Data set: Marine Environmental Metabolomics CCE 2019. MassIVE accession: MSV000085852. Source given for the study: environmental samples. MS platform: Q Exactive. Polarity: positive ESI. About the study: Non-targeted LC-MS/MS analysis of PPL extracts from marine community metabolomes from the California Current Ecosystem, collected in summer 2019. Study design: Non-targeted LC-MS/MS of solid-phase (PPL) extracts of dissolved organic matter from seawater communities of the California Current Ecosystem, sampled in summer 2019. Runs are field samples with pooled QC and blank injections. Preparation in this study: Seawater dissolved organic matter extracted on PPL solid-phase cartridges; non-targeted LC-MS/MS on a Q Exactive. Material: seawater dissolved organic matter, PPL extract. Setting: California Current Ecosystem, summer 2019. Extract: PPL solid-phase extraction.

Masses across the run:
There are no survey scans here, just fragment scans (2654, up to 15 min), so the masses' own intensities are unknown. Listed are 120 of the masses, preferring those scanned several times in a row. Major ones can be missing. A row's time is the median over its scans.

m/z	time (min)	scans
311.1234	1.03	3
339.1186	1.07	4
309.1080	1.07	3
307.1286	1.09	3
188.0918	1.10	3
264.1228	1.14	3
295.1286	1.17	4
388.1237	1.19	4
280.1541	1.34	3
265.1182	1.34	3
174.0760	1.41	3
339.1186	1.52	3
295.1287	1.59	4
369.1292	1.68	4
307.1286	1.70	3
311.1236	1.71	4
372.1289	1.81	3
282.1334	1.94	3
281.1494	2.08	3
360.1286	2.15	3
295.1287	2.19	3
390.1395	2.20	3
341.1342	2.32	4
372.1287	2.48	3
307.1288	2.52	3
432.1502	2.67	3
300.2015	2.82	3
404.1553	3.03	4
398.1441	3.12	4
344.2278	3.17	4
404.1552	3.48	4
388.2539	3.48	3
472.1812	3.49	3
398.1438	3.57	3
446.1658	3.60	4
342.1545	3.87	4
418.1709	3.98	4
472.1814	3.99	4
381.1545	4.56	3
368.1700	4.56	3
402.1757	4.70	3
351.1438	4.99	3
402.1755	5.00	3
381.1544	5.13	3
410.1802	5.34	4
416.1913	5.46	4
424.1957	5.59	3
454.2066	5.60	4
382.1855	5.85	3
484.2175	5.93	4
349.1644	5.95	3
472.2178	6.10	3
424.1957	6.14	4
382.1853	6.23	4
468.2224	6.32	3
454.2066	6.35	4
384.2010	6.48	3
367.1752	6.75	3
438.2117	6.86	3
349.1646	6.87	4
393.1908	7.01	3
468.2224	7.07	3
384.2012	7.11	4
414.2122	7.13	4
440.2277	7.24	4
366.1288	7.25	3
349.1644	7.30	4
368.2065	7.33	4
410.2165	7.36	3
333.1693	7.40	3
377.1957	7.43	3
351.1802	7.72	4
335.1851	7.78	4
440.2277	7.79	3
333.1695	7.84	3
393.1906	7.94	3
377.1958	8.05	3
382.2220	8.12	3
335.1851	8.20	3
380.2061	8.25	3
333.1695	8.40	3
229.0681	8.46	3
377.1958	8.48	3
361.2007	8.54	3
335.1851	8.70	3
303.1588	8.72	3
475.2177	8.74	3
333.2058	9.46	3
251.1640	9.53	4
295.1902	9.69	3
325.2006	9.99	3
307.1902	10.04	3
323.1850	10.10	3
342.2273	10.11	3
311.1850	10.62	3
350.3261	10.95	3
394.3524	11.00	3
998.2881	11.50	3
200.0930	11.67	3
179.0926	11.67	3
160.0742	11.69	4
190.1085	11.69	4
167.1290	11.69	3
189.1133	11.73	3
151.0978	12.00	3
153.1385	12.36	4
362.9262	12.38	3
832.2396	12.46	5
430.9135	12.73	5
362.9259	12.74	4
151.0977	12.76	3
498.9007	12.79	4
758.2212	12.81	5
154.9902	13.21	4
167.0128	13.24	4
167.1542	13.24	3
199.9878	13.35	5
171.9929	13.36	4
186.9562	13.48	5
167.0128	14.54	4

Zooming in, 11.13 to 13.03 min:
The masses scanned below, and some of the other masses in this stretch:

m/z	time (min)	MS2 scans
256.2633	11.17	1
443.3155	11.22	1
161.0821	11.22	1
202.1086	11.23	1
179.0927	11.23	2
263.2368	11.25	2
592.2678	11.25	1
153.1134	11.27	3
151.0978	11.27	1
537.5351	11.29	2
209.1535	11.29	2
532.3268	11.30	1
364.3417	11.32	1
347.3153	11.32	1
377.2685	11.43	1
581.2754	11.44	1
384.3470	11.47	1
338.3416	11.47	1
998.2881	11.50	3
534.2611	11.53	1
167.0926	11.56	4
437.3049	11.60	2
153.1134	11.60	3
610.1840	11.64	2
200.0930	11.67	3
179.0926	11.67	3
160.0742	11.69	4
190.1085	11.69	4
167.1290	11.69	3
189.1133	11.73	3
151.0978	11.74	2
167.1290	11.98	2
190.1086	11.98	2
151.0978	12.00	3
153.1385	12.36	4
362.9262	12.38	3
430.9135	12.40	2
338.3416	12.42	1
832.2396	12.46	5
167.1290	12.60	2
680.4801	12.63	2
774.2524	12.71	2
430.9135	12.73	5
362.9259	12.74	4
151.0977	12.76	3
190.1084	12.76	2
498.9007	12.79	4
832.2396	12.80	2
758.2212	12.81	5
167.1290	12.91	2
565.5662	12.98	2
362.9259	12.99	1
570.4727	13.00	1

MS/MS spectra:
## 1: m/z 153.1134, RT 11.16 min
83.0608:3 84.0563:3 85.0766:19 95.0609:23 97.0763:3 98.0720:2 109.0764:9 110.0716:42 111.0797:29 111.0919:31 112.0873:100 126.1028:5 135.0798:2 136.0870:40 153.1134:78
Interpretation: Composition C7H13N4+; not identified further. (p = 1.00).
Peaks: 153.1134 precursor; 136.0870 C7H10N3+ loss of NH3; 126.1028 C6H12N3+ loss of HCN; 112.0873 C5H10N3+ loss of C2H3N; 111.0919 C6H11N2+ loss of CH2N2; 110.0716 C5H8N3+ loss of C2H5N; 109.0764 C6H9N2+ loss of CH4N2; 95.0609 C5H7N2+ loss of C2H6N2; 85.0766 C4H9N2+ loss of C3H4N2

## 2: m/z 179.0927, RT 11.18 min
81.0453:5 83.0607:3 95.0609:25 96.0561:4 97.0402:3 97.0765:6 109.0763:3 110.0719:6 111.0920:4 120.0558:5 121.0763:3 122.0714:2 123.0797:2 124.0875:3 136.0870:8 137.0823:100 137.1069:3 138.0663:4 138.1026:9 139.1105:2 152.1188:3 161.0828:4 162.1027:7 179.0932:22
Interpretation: Composition C8H11N4O+; not identified further. (p = 1.00).
Peaks: 179.0932 precursor; 161.0828 C8H9N4+ loss of H2O; 137.0823 C6H9N4+ loss of C2H2O; 136.0870 C7H10N3+ loss of HNCO; 120.0558 C6H6N3+ loss of C2H5NO; 111.0920 C6H11N2+ loss of C2N2O; 110.0719 C5H8N3+ loss of C3H3NO; 97.0765 C5H9N2+ loss of C3H2N2O; 96.0561 C4H6N3+ loss of C4H5NO; 95.0609 C5H7N2+ loss of C3H4N2O; 81.0453 C4H5N2+ loss of C4H6N2O

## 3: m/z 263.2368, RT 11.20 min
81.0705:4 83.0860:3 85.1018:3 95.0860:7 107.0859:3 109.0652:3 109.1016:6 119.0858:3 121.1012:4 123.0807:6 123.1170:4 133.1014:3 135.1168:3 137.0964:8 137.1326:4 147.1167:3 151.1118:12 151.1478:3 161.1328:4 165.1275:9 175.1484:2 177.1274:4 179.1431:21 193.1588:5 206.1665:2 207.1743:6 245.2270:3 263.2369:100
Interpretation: Composition C18H31O+; not identified further. (p = 1.00).
Peaks: 263.2369 precursor; 245.2270 C18H29+ loss of H2O; 207.1743 C14H23O+ loss of C4H8; 206.1665 C14H22O+•; 193.1588 C13H21O+ loss of C5H10; 179.1431 C12H19O+ loss of C6H12; 177.1274 C12H17O+ loss of C6H14; 175.1484 C13H19+ loss of C5H12O; 165.1275 C11H17O+ loss of C7H14; 161.1328 C12H17+ loss of C6H14O; 151.1478 C11H19+ loss of C7H12O; 151.1118 C10H15O+ loss of C8H16; 147.1167 C11H15+ loss of C7H16O; 137.1326 C10H17+ loss of C8H14O; 137.0964 C9H13O+ loss of C9H18; 135.1168 C10H15+ loss of C8H16O; 133.1014 C10H13+ loss of C8H18O; 123.1170 C9H15+ loss of C9H16O; 123.0807 C8H11O+ loss of C10H20; 121.1012 C9H13+ loss of C9H18O; 119.0858 C9H11+ loss of C9H20O; 109.1016 C8H13+ loss of C10H18O; 109.0652 C7H9O+ loss of C11H22; 107.0859 C8H11+ loss of C10H20O; 95.0860 C7H11+ loss of C11H20O; 85.1018 C6H13+ loss of C12H18O; 83.0860 C6H11+ loss of C12H20O; 81.0705 C6H9+ loss of C12H22O

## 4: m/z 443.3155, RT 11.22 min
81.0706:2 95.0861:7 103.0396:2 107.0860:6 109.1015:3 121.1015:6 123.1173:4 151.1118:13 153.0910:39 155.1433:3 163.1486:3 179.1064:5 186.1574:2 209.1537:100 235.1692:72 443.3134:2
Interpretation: Composition C28H43O4+; not identified further. (p = 0.95).
Peaks: 443.3134 precursor; 235.1692 C15H23O2+; 209.1537 C13H21O2+; 179.1064 C11H15O2+; 153.0910 C9H13O2+; 151.1118 C10H15O+; 121.1015 C9H13+; 107.0860 C8H11+; 95.0861 C7H11+

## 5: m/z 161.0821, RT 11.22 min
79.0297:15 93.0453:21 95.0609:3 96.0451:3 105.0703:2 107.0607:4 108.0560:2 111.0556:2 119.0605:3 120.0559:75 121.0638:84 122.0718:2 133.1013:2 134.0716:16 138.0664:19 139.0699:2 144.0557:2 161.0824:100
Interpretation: Composition C8H9N4+; not identified further. (p = 1.00).
Peaks: 161.0824 precursor; 134.0716 C7H8N3+ loss of HCN; 121.0638 C6H7N3+•; 120.0559 C6H6N3+ loss of C2H3N; 107.0607 C6H7N2+ loss of C2H2N2; 93.0453 C5H5N2+ loss of C3H4N2; 79.0297 C4H3N2+ loss of C4H6N2

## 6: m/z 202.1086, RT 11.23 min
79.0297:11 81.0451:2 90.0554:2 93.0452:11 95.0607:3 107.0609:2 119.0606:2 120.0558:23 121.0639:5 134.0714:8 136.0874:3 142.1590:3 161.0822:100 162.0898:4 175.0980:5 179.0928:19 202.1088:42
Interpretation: Composition C10H12N5+; not identified further. (p = 0.99).
Peaks: 202.1088 precursor; 175.0980 C9H11N4+ loss of HCN; 161.0822 C8H9N4+ loss of C2H3N; 134.0714 C7H8N3+ loss of C3H4N2; 120.0558 C6H6N3+ loss of C4H6N2; 93.0452 C5H5N2+ loss of C5H7N3; 79.0297 C4H3N2+ loss of C6H9N3

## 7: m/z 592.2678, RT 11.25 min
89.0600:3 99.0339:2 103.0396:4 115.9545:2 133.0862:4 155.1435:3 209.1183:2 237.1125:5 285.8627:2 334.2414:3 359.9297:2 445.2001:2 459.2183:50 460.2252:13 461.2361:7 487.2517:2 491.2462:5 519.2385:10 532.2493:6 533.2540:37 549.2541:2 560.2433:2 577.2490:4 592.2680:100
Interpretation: Precursor loses C2H4O2 to 532.2493. Fragments with one fitting formula: 155.1435 C10H19O+, 133.0862 C6H13O3+, 103.0396 C4H7O3+, 89.0600 C4H9O2+.

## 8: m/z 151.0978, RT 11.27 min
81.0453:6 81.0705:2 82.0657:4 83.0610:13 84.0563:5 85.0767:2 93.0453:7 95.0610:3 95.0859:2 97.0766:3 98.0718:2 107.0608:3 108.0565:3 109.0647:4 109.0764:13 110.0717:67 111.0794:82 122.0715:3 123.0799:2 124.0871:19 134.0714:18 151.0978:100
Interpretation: Composition C7H11N4+; not identified further. (p = 0.99).
Peaks: 151.0978 precursor; 134.0714 C7H8N3+ loss of NH3; 124.0871 C6H10N3+ loss of HCN; 122.0715 C6H8N3+ loss of CH3N; 110.0717 C5H8N3+ loss of C2H3N; 109.0764 C6H9N2+ loss of CH2N2; 93.0453 C5H5N2+ loss of C2H6N2; 84.0563 C3H6N3+ loss of C4H5N; 83.0610 C4H7N2+ loss of C3H4N2; 82.0657 C5H8N+ loss of C2H3N3; 81.0453 C4H5N2+ loss of C3H6N2

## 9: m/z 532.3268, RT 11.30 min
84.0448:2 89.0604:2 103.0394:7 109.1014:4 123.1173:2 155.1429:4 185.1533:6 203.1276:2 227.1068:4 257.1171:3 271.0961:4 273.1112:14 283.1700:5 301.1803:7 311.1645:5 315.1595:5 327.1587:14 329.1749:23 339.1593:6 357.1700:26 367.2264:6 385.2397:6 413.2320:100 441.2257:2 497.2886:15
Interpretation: Ion C30H46NO7+, likely [M+NH4]+ of C30H42O7; structure open. (p = 0.96).
Peaks: 413.2320 C25H33O5+ loss of C5H13NO2; 357.1700 C21H25O5+ loss of C9H21NO2; 329.1749 C20H25O4+; 315.1595 C19H23O4+; 311.1645 C20H23O3+; 301.1803 C19H25O3+; 283.1700 C19H23O2+; 271.0961 C16H15O4+; 185.1533 C11H21O2+; 109.1014 C8H13+; 103.0394 C4H7O3+

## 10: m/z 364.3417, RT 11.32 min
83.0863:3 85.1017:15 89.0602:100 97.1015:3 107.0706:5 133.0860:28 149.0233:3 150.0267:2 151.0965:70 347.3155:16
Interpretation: Tentatively 2-[2-(2-tetradecoxyethoxy)ethoxy]ethanol, CCCCCCCCCCCCCCOCCOCCOCCO or a related isomer (C20H42O4, [M+NH4]+). (p = 0.61).
Peaks: 347.3155 C20H43O4+ loss of NH3; 151.0965 C6H15O4+; 107.0706 C4H11O3+; 85.1017 C6H13+

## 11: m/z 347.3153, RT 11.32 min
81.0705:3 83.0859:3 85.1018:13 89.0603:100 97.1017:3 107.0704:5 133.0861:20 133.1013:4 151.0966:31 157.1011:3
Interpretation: Comes out with scan 10, and together they fit one molecule, C20H42O4, as [M+NH4]+ there and [M+H]+ here. So this ion is probably C20H43O4+.
Peaks: 151.0966 C6H15O4+ loss of C14H28; 133.1013 C10H13+; 107.0704 C4H11O3+; 85.1018 C6H13+

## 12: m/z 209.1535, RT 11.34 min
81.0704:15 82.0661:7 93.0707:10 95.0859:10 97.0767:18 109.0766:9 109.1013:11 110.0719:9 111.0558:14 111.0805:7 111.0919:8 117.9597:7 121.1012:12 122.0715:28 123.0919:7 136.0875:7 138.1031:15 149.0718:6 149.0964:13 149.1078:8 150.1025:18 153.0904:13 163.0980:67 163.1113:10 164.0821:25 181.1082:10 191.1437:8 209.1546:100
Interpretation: Composition C13H21O2+; not identified further. This scan alone may not settle the call.

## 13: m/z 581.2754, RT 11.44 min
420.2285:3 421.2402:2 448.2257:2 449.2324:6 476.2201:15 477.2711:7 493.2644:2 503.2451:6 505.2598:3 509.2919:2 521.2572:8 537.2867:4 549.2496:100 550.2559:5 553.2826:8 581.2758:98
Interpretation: Ion C34H37N4O5+, likely [M+H]+ of C34H36N4O5; structure open. (p = 0.96). Class: Tetrapyrroles and derivatives.
Ranked candidates for C34H36N4O5 [M+H]+: C=CC1=C(C)c2cc3nc(c4c5[nH]c(cc6[nH]c(cc1n2)C(C)C6CC)c(C)c5C(=O)OC4=O)C(CCC(=O)OC)C3C 0.33; something else 0.67
Peaks: 581.2758 precursor; 553.2826 C33H37N4O4+ loss of CO; 549.2496 C33H33N4O4+ loss of CH4O; 537.2867 C33H37N4O3+ loss of CO2; 503.2451 C32H31N4O2+ loss of C2H6O3; 476.2201 C27H30N3O5+ loss of C7H7N; 449.2324 C28H33O5+ loss of C6H4N4

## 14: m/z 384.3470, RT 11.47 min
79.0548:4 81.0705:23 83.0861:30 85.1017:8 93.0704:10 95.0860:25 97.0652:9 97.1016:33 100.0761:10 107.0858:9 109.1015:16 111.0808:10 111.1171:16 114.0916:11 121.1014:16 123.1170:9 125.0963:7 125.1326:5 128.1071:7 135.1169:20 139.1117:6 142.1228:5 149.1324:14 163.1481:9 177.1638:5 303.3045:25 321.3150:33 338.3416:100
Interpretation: Ion C23H46NO3+, likely [M+H]+ of C23H45NO3; structure open. (p = 0.98).
Ranked candidates for C23H45NO3 [M+H]+: 23-amino-23-oxotricosanoic acid, NC(=O)CCCCCCCCCCCCCCCCCCCCCC(=O)O 0.14; something else 0.86
Peaks: 338.3416 C22H44NO+ loss of CH2O2; 321.3150 C22H41O+ loss of CH5NO2; 303.3045 C22H39+; 177.1638 C13H21+; 163.1481 C12H19+; 149.1324 C11H17+; 142.1228 C8H16NO+; 139.1117 C9H15O+; 135.1169 C10H15+; 128.1071 C7H14NO+; 125.1326 C9H17+; 125.0963 C8H13O+; 123.1170 C9H15+; 121.1014 C9H13+; 114.0916 C6H12NO+; 111.1171 C8H15+; 111.0808 C7H11O+; 109.1015 C8H13+; 107.0858 C8H11+; 100.0761 C5H10NO+; 97.1016 C7H13+; 97.0652 C6H9O+; 95.0860 C7H11+; 93.0704 C7H9+; 85.1017 C6H13+; 83.0861 C6H11+; 81.0705 C6H9+; 79.0548 C6H7+

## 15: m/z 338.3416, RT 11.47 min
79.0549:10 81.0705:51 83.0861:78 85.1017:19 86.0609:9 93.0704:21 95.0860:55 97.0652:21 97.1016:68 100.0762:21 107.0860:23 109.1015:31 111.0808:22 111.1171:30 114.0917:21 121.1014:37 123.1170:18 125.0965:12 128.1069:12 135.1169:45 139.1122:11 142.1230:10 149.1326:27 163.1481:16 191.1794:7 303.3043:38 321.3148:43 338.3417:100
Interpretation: Composition C22H44NO+; not identified further. (p = 1.00). Class: Fatty Acyls.
Peaks: 338.3417 precursor; 163.1481 C12H19+; 149.1326 C11H17+; 142.1230 C8H16NO+ loss of C14H28; 139.1122 C9H15O+ loss of C13H29N; 135.1169 C10H15+; 128.1069 C7H14NO+; 125.0965 C8H13O+; 123.1170 C9H15+; 121.1014 C9H13+; 114.0917 C6H12NO+; 111.1171 C8H15+; 111.0808 C7H11O+; 109.1015 C8H13+; 107.0860 C8H11+; 100.0762 C5H10NO+; 97.1016 C7H13+; 97.0652 C6H9O+; 95.0860 C7H11+; 93.0704 C7H9+; 86.0609 C4H8NO+; 85.1017 C6H13+; 83.0861 C6H11+; 81.0705 C6H9+; 79.0549 C6H7+

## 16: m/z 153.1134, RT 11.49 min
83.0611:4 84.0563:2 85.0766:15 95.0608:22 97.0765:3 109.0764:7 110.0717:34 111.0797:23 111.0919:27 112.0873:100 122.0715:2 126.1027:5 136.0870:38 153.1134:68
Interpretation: Composition C7H13N4+; not identified further. (p = 1.00).
Peaks: 153.1134 precursor; 136.0870 C7H10N3+ loss of NH3; 126.1027 C6H12N3+ loss of HCN; 112.0873 C5H10N3+ loss of C2H3N; 111.0919 C6H11N2+ loss of CH2N2; 110.0717 C5H8N3+ loss of C2H5N; 109.0764 C6H9N2+ loss of CH4N2; 95.0608 C5H7N2+ loss of C2H6N2; 85.0766 C4H9N2+ loss of C3H4N2

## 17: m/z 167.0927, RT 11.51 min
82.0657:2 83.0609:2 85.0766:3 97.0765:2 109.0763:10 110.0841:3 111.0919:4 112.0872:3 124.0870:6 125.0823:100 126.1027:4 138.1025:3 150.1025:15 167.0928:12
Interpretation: Ion C7H11N4O+, likely [M+H]+ of C7H10N4O; structure open. (p = 0.93).
Ranked candidates for C7H10N4O [M+H]+: CC(=O)Nc1nc(C)nc(C)n1 (in silico) 0.06; CC(=O)Nc1nnc(C)c(C)n1 (in silico) 0.05; N-[6-(methylamino)pyrimidin-4-yl]acetamide, CNc1cc(NC(C)=O)ncn1 0.04; something else 0.85
Peaks: 167.0928 precursor; 125.0823 C5H9N4+ loss of C2H2O; 124.0870 C6H10N3+ loss of HNCO; 109.0763 C6H9N2+ loss of CH2N2O

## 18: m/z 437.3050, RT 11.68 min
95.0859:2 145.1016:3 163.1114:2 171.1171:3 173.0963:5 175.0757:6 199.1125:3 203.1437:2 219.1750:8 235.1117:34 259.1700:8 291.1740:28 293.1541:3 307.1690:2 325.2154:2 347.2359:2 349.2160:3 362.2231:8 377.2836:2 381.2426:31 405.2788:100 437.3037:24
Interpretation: Composition C29H41O3+; not identified further. (p = 0.99).
Peaks: 437.3037 precursor; 405.2788 C28H37O2+ loss of CH4O; 381.2426 C25H33O3+ loss of C4H8; 291.1740 C21H23O+ loss of C8H18O2; 259.1700 C17H23O2+ loss of C12H18O; 235.1117 C17H15O+; 219.1750 C15H23O+; 175.0757 C11H11O2+; 173.0963 C12H13O+

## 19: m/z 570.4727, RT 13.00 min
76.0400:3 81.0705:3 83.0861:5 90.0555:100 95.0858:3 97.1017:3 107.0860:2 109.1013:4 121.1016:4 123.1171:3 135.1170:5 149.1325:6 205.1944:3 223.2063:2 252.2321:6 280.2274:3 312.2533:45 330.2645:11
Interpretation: Composition C33H64NO6+; not identified further. (p = 0.96). Class: Carboxylic acids and derivatives.
Peaks: 330.2645 C18H36NO4+; 312.2533 C18H34NO3+; 252.2321 C16H30NO+; 149.1325 C11H17+; 135.1170 C10H15+; 121.1016 C9H13+; 109.1013 C8H13+; 90.0555 C3H8NO2+; 83.0861 C6H11+

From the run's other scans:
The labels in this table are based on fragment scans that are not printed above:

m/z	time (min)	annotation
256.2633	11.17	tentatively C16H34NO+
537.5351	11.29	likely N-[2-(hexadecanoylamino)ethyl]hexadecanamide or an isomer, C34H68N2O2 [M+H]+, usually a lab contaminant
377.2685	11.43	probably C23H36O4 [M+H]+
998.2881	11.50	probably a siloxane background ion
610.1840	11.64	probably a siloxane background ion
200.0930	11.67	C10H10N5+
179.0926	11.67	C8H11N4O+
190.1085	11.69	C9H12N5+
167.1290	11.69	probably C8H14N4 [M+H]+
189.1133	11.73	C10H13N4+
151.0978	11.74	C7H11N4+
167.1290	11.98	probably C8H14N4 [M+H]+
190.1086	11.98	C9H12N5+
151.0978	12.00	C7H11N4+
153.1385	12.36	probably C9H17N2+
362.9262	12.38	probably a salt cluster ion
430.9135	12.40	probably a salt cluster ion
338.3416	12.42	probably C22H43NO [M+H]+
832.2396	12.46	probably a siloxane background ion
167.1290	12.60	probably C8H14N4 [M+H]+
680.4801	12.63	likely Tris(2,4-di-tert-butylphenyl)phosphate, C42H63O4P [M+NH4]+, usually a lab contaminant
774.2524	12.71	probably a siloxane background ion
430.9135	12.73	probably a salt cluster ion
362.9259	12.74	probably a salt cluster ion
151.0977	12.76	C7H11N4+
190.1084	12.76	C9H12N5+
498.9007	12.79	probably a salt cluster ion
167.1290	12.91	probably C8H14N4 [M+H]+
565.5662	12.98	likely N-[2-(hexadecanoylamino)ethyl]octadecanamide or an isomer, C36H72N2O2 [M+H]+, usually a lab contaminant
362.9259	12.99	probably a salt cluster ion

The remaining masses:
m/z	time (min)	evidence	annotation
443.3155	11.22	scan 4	C28H43O4+
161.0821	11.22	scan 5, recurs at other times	C8H9N4+ (perhaps background, or a peak's tail)
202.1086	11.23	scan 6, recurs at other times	C10H12N5+ (perhaps background, or a peak's tail)
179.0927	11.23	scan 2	C8H11N4O+
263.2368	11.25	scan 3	C18H31O+
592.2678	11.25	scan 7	unlabelled
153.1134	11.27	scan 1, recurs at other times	C7H13N4+ (perhaps background, or a peak's tail)
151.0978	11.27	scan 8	C7H11N4+
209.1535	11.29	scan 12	probably C13H21O2+
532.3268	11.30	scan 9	probably C30H42O7 [M+NH4]+
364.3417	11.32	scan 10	tentatively 2-[2-(2-tetradecoxyethoxy)ethoxy]ethanol or an isomer, C20H42O4 [M+NH4]+, usually a lab contaminant
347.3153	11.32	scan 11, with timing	probably [M+H]+ of the molecule that gives 364.3417 (tentatively 2-[2-(2-tetradecoxyethoxy)ethoxy]ethanol or an isomer), usually a lab contaminant
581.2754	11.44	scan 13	probably C34H36N4O5 [M+H]+
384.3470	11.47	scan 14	probably C23H45NO3 [M+H]+
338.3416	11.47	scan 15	C22H44NO+
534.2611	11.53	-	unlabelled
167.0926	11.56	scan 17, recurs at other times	probably C7H10N4O [M+H]+ (perhaps background, or a peak's tail)
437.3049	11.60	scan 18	C29H41O3+
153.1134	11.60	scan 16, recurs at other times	C7H13N4+ (perhaps background, or a peak's tail)
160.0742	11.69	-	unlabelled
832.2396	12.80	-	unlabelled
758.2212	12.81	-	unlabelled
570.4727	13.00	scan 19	C33H64NO6+

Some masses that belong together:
- At 11.32 min, 2 masses probably come from one molecule, tentatively 2-[2-(2-tetradecoxyethoxy)ethoxy]ethanol or an isomer (C20H42O4), usually a lab contaminant: 364.3417 [M+NH4]+ and 347.3153 [M+H]+.